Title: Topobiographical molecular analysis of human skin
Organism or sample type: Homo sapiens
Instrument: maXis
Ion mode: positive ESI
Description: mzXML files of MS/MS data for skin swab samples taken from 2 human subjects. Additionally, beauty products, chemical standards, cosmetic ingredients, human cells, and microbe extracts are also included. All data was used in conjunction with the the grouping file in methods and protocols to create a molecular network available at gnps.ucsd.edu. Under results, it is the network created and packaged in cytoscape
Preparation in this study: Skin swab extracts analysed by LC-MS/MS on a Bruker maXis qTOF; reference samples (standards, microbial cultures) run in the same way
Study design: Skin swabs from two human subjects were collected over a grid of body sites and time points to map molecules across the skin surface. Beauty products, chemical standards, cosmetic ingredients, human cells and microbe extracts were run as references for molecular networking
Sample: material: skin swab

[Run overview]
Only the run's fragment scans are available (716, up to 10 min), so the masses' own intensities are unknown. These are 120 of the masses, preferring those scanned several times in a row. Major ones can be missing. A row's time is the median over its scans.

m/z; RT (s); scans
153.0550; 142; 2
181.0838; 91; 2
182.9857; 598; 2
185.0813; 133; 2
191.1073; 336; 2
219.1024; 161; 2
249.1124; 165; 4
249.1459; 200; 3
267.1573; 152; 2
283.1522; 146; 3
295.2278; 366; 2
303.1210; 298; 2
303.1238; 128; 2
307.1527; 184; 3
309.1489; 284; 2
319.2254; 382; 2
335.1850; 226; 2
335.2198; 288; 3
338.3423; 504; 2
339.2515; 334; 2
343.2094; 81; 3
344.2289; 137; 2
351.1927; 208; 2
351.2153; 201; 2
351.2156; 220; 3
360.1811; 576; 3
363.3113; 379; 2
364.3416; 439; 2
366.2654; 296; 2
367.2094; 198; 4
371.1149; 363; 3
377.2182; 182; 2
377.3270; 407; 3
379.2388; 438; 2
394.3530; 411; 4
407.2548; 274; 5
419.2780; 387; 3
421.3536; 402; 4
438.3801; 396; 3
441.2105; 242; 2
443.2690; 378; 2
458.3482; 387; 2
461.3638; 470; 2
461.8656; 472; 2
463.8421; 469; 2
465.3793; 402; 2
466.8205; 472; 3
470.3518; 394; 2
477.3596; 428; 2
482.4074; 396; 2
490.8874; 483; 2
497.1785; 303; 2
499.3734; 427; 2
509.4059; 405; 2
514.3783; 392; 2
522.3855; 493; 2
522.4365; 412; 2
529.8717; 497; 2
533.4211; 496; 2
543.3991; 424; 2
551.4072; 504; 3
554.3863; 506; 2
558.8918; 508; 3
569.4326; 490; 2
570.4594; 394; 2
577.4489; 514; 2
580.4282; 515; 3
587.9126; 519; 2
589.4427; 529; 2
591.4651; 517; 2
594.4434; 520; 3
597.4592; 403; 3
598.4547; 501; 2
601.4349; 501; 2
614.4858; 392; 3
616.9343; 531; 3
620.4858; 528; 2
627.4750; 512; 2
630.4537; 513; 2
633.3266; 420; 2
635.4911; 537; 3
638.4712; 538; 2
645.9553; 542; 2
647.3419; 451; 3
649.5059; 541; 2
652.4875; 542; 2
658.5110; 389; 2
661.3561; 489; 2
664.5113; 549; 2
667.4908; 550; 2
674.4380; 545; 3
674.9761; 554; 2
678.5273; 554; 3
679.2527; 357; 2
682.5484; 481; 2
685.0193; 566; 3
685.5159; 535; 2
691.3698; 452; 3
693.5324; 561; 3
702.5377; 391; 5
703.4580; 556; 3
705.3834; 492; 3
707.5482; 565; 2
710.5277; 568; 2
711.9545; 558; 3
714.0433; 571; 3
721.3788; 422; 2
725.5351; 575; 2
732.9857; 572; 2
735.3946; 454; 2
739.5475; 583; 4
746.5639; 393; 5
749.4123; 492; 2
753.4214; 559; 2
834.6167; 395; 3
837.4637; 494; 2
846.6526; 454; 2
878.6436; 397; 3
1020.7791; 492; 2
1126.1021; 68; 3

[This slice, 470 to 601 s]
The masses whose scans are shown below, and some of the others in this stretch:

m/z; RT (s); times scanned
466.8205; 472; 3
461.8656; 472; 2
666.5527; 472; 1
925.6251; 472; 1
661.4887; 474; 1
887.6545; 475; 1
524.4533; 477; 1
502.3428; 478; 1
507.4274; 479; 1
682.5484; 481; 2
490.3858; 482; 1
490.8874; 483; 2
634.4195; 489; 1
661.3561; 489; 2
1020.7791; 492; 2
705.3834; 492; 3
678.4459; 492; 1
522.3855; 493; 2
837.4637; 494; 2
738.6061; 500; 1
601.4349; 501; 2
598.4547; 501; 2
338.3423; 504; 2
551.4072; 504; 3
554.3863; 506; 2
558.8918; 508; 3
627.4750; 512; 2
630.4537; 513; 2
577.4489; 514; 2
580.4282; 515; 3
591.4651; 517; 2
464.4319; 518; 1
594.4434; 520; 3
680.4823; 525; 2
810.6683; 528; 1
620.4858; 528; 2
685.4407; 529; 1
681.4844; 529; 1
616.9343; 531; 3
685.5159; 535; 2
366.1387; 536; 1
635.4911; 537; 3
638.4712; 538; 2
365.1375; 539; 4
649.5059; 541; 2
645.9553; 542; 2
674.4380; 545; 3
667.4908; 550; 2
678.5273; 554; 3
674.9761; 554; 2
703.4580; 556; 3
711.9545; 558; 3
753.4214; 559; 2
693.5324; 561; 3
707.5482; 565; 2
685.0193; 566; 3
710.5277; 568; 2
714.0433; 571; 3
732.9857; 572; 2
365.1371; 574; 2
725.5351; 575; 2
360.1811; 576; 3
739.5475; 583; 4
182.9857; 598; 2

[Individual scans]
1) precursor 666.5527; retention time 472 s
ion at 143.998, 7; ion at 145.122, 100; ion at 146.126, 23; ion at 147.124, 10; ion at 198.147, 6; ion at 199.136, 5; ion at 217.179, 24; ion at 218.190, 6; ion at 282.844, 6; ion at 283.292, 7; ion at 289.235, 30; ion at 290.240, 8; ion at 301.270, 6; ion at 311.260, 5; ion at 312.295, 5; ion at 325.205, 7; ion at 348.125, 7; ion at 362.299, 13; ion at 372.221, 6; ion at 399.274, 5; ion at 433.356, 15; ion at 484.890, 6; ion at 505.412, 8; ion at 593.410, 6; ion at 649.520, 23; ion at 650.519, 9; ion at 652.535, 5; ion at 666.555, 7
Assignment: Ion C36H76NO9+, likely [M+NH4]+ of C36H72O9; structure open. Estimated probability 0.80.
Peak formulas, by exact mass: m/z 145.122 C8H17O2+; m/z 198.147 C11H20NO2+; m/z 217.179 C12H25O3+; m/z 218.190 C15H24N+; m/z 289.235 C16H33O4+; m/z 301.270 C18H37O3+; m/z 372.221 C15H34NO9+; m/z 505.412 C28H57O7+; m/z 649.520 C36H73O9+; m/z 650.519 C35H72NO9+; m/z 652.535 C35H74NO9+; m/z 666.555 precursor
Ranked candidates for C36H72O9 [M+NH4]+: 1,6,11,16,21,26,31,36,41-nonaoxacyclopentatetracontane, C1CCOCCCCOCCCCOCCCCOCCCCOCCCCOCCCCOCCCCOCCCCOC1 0.47; CCC1COC(CC)COC(CC)COC(CC)COC(CC)COC(CC)COC(CC)COC(CC)COC(CC)CO1 (in silico) 0.03; none of these 0.50

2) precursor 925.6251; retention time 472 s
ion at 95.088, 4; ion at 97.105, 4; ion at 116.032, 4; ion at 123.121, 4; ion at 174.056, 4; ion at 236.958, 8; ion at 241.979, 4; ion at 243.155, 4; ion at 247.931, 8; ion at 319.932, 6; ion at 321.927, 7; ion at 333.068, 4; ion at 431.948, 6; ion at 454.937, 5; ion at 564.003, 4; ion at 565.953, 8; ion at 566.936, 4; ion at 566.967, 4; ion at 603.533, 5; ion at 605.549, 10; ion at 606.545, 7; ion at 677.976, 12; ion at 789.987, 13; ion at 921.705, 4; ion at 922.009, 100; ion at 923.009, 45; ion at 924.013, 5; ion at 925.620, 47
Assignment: Ion formula probably C46H94KO15+. Another ion of the same compound would help confirm this. Some main peaks are unassigned, so the spectrum may be mixed.

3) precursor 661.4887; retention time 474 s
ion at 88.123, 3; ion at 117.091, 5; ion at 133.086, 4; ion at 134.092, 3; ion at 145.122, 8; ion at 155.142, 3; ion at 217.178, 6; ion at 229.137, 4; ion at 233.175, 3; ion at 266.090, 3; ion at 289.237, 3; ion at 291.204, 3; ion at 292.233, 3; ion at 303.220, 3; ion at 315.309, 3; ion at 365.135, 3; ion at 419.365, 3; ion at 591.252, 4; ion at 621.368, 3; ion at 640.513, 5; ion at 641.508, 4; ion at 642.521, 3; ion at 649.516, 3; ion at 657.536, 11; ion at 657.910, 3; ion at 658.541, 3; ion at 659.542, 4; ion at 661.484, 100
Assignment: Ion formula probably C34H70NaO10+. Another ion of the same compound would help confirm this.

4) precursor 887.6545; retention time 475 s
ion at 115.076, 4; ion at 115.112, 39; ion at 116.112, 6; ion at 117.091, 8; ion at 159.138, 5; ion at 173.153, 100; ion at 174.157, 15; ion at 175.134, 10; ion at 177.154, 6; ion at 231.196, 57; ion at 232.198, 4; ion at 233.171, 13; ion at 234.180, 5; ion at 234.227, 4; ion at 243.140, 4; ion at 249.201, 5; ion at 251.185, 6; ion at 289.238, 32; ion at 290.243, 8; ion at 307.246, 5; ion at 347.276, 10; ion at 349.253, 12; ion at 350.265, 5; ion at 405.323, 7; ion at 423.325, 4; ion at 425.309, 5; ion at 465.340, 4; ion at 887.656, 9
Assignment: Ion formula probably C46H95O15+. Estimated probability 0.64. Class: Organooxygen compounds.
Peak formulas, by exact mass: m/z 115.112 C7H15O+; m/z 117.091 C6H13O2+; m/z 159.138 C9H19O2+; m/z 173.153 C10H21O2+; m/z 231.196 C13H27O3+; m/z 233.171 C12H25O4+; m/z 251.185 C12H27O5+; m/z 289.238 C16H33O4+; m/z 307.246 C16H35O5+; m/z 347.276 C19H39O5+; m/z 405.323 C22H45O6+; m/z 425.309 C21H45O8+; m/z 465.340 C24H49O8+; m/z 887.656 precursor
Ranked candidates for C46H94O15 [M+H]+: CCCCOCC(C)OCC(C)OCC(C)OCC(C)OCC(C)OCC(C)OCC(C)OCC(C)OCC(C)OCC(C)OCC(C)OCC(C)OCC(C)OCC(C)O 0.37; CCCCOC(C)COC(C)COC(C)COC(C)COC(C)COC(C)COC(C)COC(C)COC(C)COC(C)COC(C)COC(C)COC(C)COC(C)CO 0.14; none of these 0.49

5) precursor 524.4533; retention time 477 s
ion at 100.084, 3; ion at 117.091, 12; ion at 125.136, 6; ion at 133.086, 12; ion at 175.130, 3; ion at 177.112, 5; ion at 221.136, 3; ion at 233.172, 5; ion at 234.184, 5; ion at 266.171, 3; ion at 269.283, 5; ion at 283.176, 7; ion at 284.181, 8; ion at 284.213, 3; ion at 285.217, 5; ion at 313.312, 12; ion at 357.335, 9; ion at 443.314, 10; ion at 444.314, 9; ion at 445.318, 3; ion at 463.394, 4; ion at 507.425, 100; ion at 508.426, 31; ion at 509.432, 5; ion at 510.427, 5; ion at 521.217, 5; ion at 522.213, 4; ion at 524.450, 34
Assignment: Ion C28H62NO7+, likely [M+NH4]+ of C28H58O7; structure open. This scan alone may not settle the call. Estimated probability 0.88.
Peak formulas, by exact mass: m/z 117.091 C6H13O2+; m/z 233.172 C12H25O4+; m/z 234.184 C15H24NO+; m/z 269.283 C18H37O+; m/z 285.217 C20H29O+; m/z 507.425 C28H59O7+; m/z 524.450 precursor
Ranked candidates for C28H58O7 [M+NH4]+: CCCCCCCCCCCCCCCCOCCOCCOCCOCCOCCOCCO 0.42; none of these 0.58

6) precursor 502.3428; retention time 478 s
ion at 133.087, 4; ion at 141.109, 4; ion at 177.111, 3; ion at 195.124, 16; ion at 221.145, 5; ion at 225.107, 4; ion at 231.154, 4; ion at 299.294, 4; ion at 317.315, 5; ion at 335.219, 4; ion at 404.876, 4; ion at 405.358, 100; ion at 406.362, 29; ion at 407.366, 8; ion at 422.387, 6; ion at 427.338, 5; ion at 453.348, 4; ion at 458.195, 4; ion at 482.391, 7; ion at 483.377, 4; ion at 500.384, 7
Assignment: Tentatively CCCCCCCCCCCCCCCOCCOCCOCCOCCOS(=O)(=O)O or a related isomer (C23H48O8S, [M+NH4]+). Estimated probability 0.52.
Peak formulas, by exact mass: m/z 133.087 C6H13O3+; m/z 299.294 C19H39O2+; m/z 405.358 C23H49O5+

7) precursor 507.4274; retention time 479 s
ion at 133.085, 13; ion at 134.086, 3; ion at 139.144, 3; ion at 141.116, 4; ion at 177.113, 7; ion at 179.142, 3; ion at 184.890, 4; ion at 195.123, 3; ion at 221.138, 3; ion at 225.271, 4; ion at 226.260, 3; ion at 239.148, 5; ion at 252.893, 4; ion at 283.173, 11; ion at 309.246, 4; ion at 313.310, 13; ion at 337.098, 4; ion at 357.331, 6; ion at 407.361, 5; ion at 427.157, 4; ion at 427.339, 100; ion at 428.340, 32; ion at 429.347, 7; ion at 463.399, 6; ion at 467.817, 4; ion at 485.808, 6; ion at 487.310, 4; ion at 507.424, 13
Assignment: Appears at about the same time as scan 5, and the two masses fit one molecule, C28H58O7, as [M+NH4]+ there and [M+H]+ here. That would make the ion C28H59O7+.
Peak formulas, by exact mass: m/z 239.148 C10H23O6+; m/z 283.173 C12H27O7+; m/z 313.310 C20H41O2+; m/z 357.331 C22H45O3+; m/z 427.339 C25H47O5+; m/z 463.399 C26H55O6+; m/z 507.424 precursor
Ranked candidates for C28H58O7 [M+H]+: CCCCCCCCCCCCCCCCOCCOCCOCCOCCOCCOCCO 0.37; none of these 0.63

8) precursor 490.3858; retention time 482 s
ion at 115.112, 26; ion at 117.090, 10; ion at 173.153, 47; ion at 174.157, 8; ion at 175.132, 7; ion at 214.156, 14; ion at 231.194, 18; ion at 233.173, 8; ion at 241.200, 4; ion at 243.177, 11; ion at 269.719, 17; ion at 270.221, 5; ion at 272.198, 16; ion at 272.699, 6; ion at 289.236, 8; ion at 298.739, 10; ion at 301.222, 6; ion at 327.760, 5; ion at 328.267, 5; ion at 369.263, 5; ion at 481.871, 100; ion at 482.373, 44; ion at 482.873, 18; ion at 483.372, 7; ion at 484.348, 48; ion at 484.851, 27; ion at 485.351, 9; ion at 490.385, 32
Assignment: Ion formula probably C30H52NO4+. This scan alone may not settle the call. Some main peaks are unassigned, so the spectrum may be mixed.

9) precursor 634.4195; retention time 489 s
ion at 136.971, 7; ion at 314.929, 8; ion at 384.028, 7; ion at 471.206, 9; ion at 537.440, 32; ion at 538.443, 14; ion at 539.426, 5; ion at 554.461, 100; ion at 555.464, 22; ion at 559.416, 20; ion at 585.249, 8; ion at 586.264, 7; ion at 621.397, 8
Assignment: Ion formula probably C29H64NO11S+. Another ion of the same compound would help confirm this.

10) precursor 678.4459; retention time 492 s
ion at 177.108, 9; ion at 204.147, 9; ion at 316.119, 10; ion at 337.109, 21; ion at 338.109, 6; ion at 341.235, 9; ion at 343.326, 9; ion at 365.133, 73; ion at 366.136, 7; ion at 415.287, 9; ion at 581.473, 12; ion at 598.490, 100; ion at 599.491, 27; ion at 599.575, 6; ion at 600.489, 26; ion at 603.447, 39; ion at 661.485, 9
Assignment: Ion formula probably C31H68NO12S+. Another ion of the same compound would help confirm this.

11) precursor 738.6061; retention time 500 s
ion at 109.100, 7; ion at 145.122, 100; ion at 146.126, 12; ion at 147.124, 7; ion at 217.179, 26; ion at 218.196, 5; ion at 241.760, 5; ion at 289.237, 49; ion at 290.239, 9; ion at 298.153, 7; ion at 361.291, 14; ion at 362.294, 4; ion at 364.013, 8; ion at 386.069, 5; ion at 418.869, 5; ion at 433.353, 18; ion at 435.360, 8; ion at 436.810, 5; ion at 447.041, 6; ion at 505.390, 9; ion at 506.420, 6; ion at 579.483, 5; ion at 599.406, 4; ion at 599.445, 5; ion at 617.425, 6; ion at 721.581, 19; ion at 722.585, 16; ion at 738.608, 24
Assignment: Ion formula probably C40H84NO10+. Estimated probability 0.53.
Peak formulas, by exact mass: m/z 109.100 C8H13+; m/z 145.122 C8H17O2+; m/z 217.179 C12H25O3+; m/z 289.237 C16H33O4+; m/z 361.291 C20H41O5+; m/z 433.353 C24H49O6+; m/z 579.483 C32H67O8+; m/z 721.581 C40H81O10+; m/z 738.608 precursor
Ranked candidates for C40H80O10 [M+NH4]+: 1,6,11,16,21,26,31,36,41,46-decaoxacyclopentacontane, C1CCOCCCCOCCCCOCCCCOCCCCOCCCCOCCCCOCCCCOCCCCOCCCCOC1 0.48; none of these 0.52

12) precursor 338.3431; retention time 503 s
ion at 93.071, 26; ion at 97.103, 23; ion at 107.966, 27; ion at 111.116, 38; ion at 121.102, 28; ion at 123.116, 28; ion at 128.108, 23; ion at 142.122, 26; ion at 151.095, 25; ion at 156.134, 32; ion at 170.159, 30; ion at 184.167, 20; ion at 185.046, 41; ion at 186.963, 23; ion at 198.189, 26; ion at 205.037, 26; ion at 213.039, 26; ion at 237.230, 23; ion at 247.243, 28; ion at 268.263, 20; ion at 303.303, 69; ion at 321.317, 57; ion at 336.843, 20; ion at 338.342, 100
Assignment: Tentatively the lipid FA 22:1 amide (C22H43NO, [M+H]+).

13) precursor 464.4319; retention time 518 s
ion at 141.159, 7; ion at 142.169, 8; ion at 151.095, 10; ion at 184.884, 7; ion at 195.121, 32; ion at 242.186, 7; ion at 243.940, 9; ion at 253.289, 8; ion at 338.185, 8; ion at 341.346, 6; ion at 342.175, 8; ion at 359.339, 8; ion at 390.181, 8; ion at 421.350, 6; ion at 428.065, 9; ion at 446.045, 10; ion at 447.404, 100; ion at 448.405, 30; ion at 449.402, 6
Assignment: Tentatively 2-[2-[2-(2-octadecoxyethoxy)ethoxy]ethoxy]ethanol, CCCCCCCCCCCCCCCCCCOCCOCCOCCOCCO or a related isomer (C26H54O5, [M+NH4]+). Estimated probability 0.60.
Peak formulas, by exact mass: m/z 151.095 C6H15O4+; m/z 195.121 C8H19O5+; m/z 253.289 C18H37+; m/z 447.404 C26H55O5+

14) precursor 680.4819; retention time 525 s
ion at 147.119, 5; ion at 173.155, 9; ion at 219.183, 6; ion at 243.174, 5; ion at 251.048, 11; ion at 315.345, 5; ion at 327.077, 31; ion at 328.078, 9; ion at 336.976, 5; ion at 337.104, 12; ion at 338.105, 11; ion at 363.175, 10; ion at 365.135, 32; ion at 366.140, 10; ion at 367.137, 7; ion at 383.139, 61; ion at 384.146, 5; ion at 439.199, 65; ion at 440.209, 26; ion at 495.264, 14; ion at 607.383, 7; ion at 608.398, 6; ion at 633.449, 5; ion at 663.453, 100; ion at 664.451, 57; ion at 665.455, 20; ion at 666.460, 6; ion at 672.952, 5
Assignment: Ion formula probably C42H67NO4P+. Estimated probability 0.84.
Peak formulas, by exact mass: m/z 243.174 C17H23O+; m/z 363.175 C27H23O+; m/z 383.139 C22H24O4P+; m/z 439.199 C26H32O4P+; m/z 495.264 C30H40O4P+; m/z 607.383 C38H56O4P+; m/z 663.453 C42H64O4P+; m/z 664.451 C41H63NO4P+

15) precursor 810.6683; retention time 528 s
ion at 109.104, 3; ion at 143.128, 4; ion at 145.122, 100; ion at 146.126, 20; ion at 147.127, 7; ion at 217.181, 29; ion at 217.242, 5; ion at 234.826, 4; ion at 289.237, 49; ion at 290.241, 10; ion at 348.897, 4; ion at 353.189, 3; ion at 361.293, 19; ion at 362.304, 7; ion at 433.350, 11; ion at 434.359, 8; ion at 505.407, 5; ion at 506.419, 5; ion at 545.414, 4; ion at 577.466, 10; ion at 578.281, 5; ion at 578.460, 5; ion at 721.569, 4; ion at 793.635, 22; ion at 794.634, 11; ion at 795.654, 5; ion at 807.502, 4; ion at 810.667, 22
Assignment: Ion formula probably C44H92NO11+. Estimated probability 0.58.
Peak formulas, by exact mass: m/z 145.122 C8H17O2+; m/z 289.237 C16H33O4+; m/z 361.293 C20H41O5+; m/z 362.304 C23H40NO2+; m/z 433.350 C24H49O6+; m/z 434.359 C27H48NO3+; m/z 505.407 C28H57O7+; m/z 577.466 C32H65O8+; m/z 578.460 C31H64NO8+; m/z 793.635 C44H89O11+; m/z 794.634 C43H88NO11+; m/z 810.667 precursor

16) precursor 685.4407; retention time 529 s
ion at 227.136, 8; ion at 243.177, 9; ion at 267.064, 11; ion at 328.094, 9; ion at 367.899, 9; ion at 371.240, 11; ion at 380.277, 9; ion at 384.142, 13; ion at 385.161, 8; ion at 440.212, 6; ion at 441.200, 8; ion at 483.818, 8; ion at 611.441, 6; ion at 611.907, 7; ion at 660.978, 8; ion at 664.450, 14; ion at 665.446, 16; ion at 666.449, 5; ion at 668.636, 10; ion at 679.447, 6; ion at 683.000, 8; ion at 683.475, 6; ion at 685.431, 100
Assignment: Ion formula probably C42H63NaO4P+. Another ion of the same compound would help confirm this.

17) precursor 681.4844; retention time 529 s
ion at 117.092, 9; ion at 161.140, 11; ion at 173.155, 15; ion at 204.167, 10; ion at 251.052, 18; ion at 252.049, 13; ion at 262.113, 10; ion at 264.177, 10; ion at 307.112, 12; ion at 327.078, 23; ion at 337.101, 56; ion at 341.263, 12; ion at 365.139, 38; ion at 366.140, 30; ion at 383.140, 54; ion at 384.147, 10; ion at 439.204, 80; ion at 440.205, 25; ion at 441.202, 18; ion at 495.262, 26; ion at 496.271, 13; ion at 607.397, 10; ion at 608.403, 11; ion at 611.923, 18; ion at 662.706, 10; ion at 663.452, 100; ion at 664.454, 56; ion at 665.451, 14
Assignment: [M+NH4]+ of C42H63O4P; best candidate, uncertain: Tris(2,4-di-tert-butylphenyl)phosphate, CC(C)(C)c1ccc(OP(=O)(Oc2ccc(C(C)(C)C)cc2C(C)(C)C)Oc2ccc(C(C)(C)C)cc2C(C)(C)C)c(C(C)(C)C)c1. What was isolated is the M+1 isotope of that ion. Estimated probability 0.55.

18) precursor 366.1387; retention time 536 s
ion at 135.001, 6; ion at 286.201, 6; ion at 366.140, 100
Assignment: Ion formula probably C20H22NaO5+. What was isolated is the M+1 isotope of that ion.

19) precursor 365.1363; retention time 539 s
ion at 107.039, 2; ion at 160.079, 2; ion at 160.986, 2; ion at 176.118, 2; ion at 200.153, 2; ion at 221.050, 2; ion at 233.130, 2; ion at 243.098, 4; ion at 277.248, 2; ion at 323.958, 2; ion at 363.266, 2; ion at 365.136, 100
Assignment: Ion formula probably C20H22NaO5+. This scan alone may not settle the call.

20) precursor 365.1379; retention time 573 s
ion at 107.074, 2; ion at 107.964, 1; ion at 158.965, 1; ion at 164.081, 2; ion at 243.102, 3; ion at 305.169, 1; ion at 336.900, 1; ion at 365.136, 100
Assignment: Ion formula probably C20H22NaO5+. This scan alone may not settle the call.

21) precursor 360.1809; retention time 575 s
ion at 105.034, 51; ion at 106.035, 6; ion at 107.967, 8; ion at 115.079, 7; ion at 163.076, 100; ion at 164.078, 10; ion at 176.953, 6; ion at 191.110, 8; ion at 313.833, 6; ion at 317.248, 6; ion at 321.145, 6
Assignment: [M+NH4]+ of C20H22O5; best candidate, uncertain: Di(propylene glycol) dibenzoate, CC(COCC(C)OC(=O)c1ccccc1)OC(=O)c1ccccc1. Estimated probability 0.52. Class: Benzene and substituted derivatives. This scan alone may not settle the call.
Peak formulas, by exact mass: m/z 105.034 C7H5O+; m/z 163.076 C10H11O2+
Ranked candidates for C20H22O5 [M+NH4]+: Di(propylene glycol) dibenzoate, CC(COCC(C)OC(=O)c1ccccc1)OC(=O)c1ccccc1 0.52; 2-(2-benzoyloxypropoxy)propyl benzoate, CC(COC(=O)c1ccccc1)OCC(C)OC(=O)c1ccccc1 0.09; 2-(1-benzoyloxypropan-2-yloxy)propyl benzoate, CC(COC(=O)c1ccccc1)OC(C)COC(=O)c1ccccc1 0.04; 3-(3-benzoyloxypropoxy)propyl benzoate, O=C(OCCCOCCCOC(=O)c1ccccc1)c1ccccc1 0.03; none of these 0.32

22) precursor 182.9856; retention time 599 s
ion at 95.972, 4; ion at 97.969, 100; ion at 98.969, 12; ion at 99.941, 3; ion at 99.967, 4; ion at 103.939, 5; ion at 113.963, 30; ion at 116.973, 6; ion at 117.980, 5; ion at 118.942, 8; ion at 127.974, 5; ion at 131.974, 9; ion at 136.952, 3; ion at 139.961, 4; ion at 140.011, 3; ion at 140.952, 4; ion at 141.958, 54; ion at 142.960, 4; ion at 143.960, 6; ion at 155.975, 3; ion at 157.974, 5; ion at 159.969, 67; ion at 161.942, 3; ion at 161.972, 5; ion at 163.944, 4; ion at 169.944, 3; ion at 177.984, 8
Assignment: Likely inorganic or metal-containing ion. Estimated probability 0.80.

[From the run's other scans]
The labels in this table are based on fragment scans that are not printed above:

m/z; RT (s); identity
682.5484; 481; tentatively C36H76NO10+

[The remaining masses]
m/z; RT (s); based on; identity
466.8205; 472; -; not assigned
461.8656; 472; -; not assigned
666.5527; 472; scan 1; probably C36H72O9 [M+NH4]+
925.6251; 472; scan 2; tentatively C46H94KO15+ (the spectrum may be mixed)
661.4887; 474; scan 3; tentatively C34H70NaO10+
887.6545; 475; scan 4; tentatively C46H95O15+
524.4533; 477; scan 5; probably C28H58O7 [M+NH4]+
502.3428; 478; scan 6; tentatively CCCCCCCCCCCCCCCOCCOCCOCCOCCOS(=O)(=O)O or an isomer, C23H48O8S [M+NH4]+, usually a lab contaminant
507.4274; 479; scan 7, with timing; probably [M+H]+ of the molecule that gives 524.4533 (C28H58O7)
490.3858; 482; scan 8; tentatively C30H52NO4+ (the spectrum may be mixed)
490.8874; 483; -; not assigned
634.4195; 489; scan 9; tentatively C29H64NO11S+
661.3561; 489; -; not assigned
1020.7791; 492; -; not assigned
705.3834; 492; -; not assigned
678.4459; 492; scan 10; tentatively C31H68NO12S+
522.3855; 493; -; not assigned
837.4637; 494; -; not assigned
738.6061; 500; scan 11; tentatively C40H84NO10+
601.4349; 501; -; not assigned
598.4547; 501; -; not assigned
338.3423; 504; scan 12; tentatively FA 22:1 amide, C22H43NO [M+H]+, usually a lab contaminant
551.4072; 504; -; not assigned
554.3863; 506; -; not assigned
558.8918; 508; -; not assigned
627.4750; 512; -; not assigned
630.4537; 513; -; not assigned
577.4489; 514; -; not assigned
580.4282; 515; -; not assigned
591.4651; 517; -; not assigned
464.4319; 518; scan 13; tentatively 2-[2-[2-(2-octadecoxyethoxy)ethoxy]ethoxy]ethanol or an isomer, C26H54O5 [M+NH4]+, usually a lab contaminant
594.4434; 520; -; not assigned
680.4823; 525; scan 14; tentatively C42H67NO4P+
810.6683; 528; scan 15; tentatively C44H92NO11+
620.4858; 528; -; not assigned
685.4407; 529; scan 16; tentatively C42H63NaO4P+
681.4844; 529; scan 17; perhaps an isotope peak of C42H67NO4P+
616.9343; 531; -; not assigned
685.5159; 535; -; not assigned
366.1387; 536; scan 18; perhaps an isotope peak of C20H22NaO5+
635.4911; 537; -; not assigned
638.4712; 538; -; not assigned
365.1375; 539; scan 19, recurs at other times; tentatively C20H22NaO5+ (perhaps background, or a peak's tail)
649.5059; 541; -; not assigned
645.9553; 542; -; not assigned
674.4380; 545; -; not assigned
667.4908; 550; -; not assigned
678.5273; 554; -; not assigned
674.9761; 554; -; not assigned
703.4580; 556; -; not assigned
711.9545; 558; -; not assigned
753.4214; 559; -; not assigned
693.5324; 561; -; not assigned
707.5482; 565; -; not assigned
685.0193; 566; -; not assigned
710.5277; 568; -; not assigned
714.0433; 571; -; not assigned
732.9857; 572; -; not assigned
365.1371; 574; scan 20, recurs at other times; tentatively C20H22NaO5+ (perhaps background, or a peak's tail)
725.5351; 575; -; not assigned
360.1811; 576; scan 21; tentatively Di(propylene glycol) dibenzoate, C20H22O5 [M+NH4]+, usually a lab contaminant
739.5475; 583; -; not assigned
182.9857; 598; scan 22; probably an inorganic or metal-containing ion

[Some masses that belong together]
- At 477 s, 2 masses probably come from one molecule, C28H58O7: 524.4533 [M+NH4]+ and 507.4274 [M+H]+.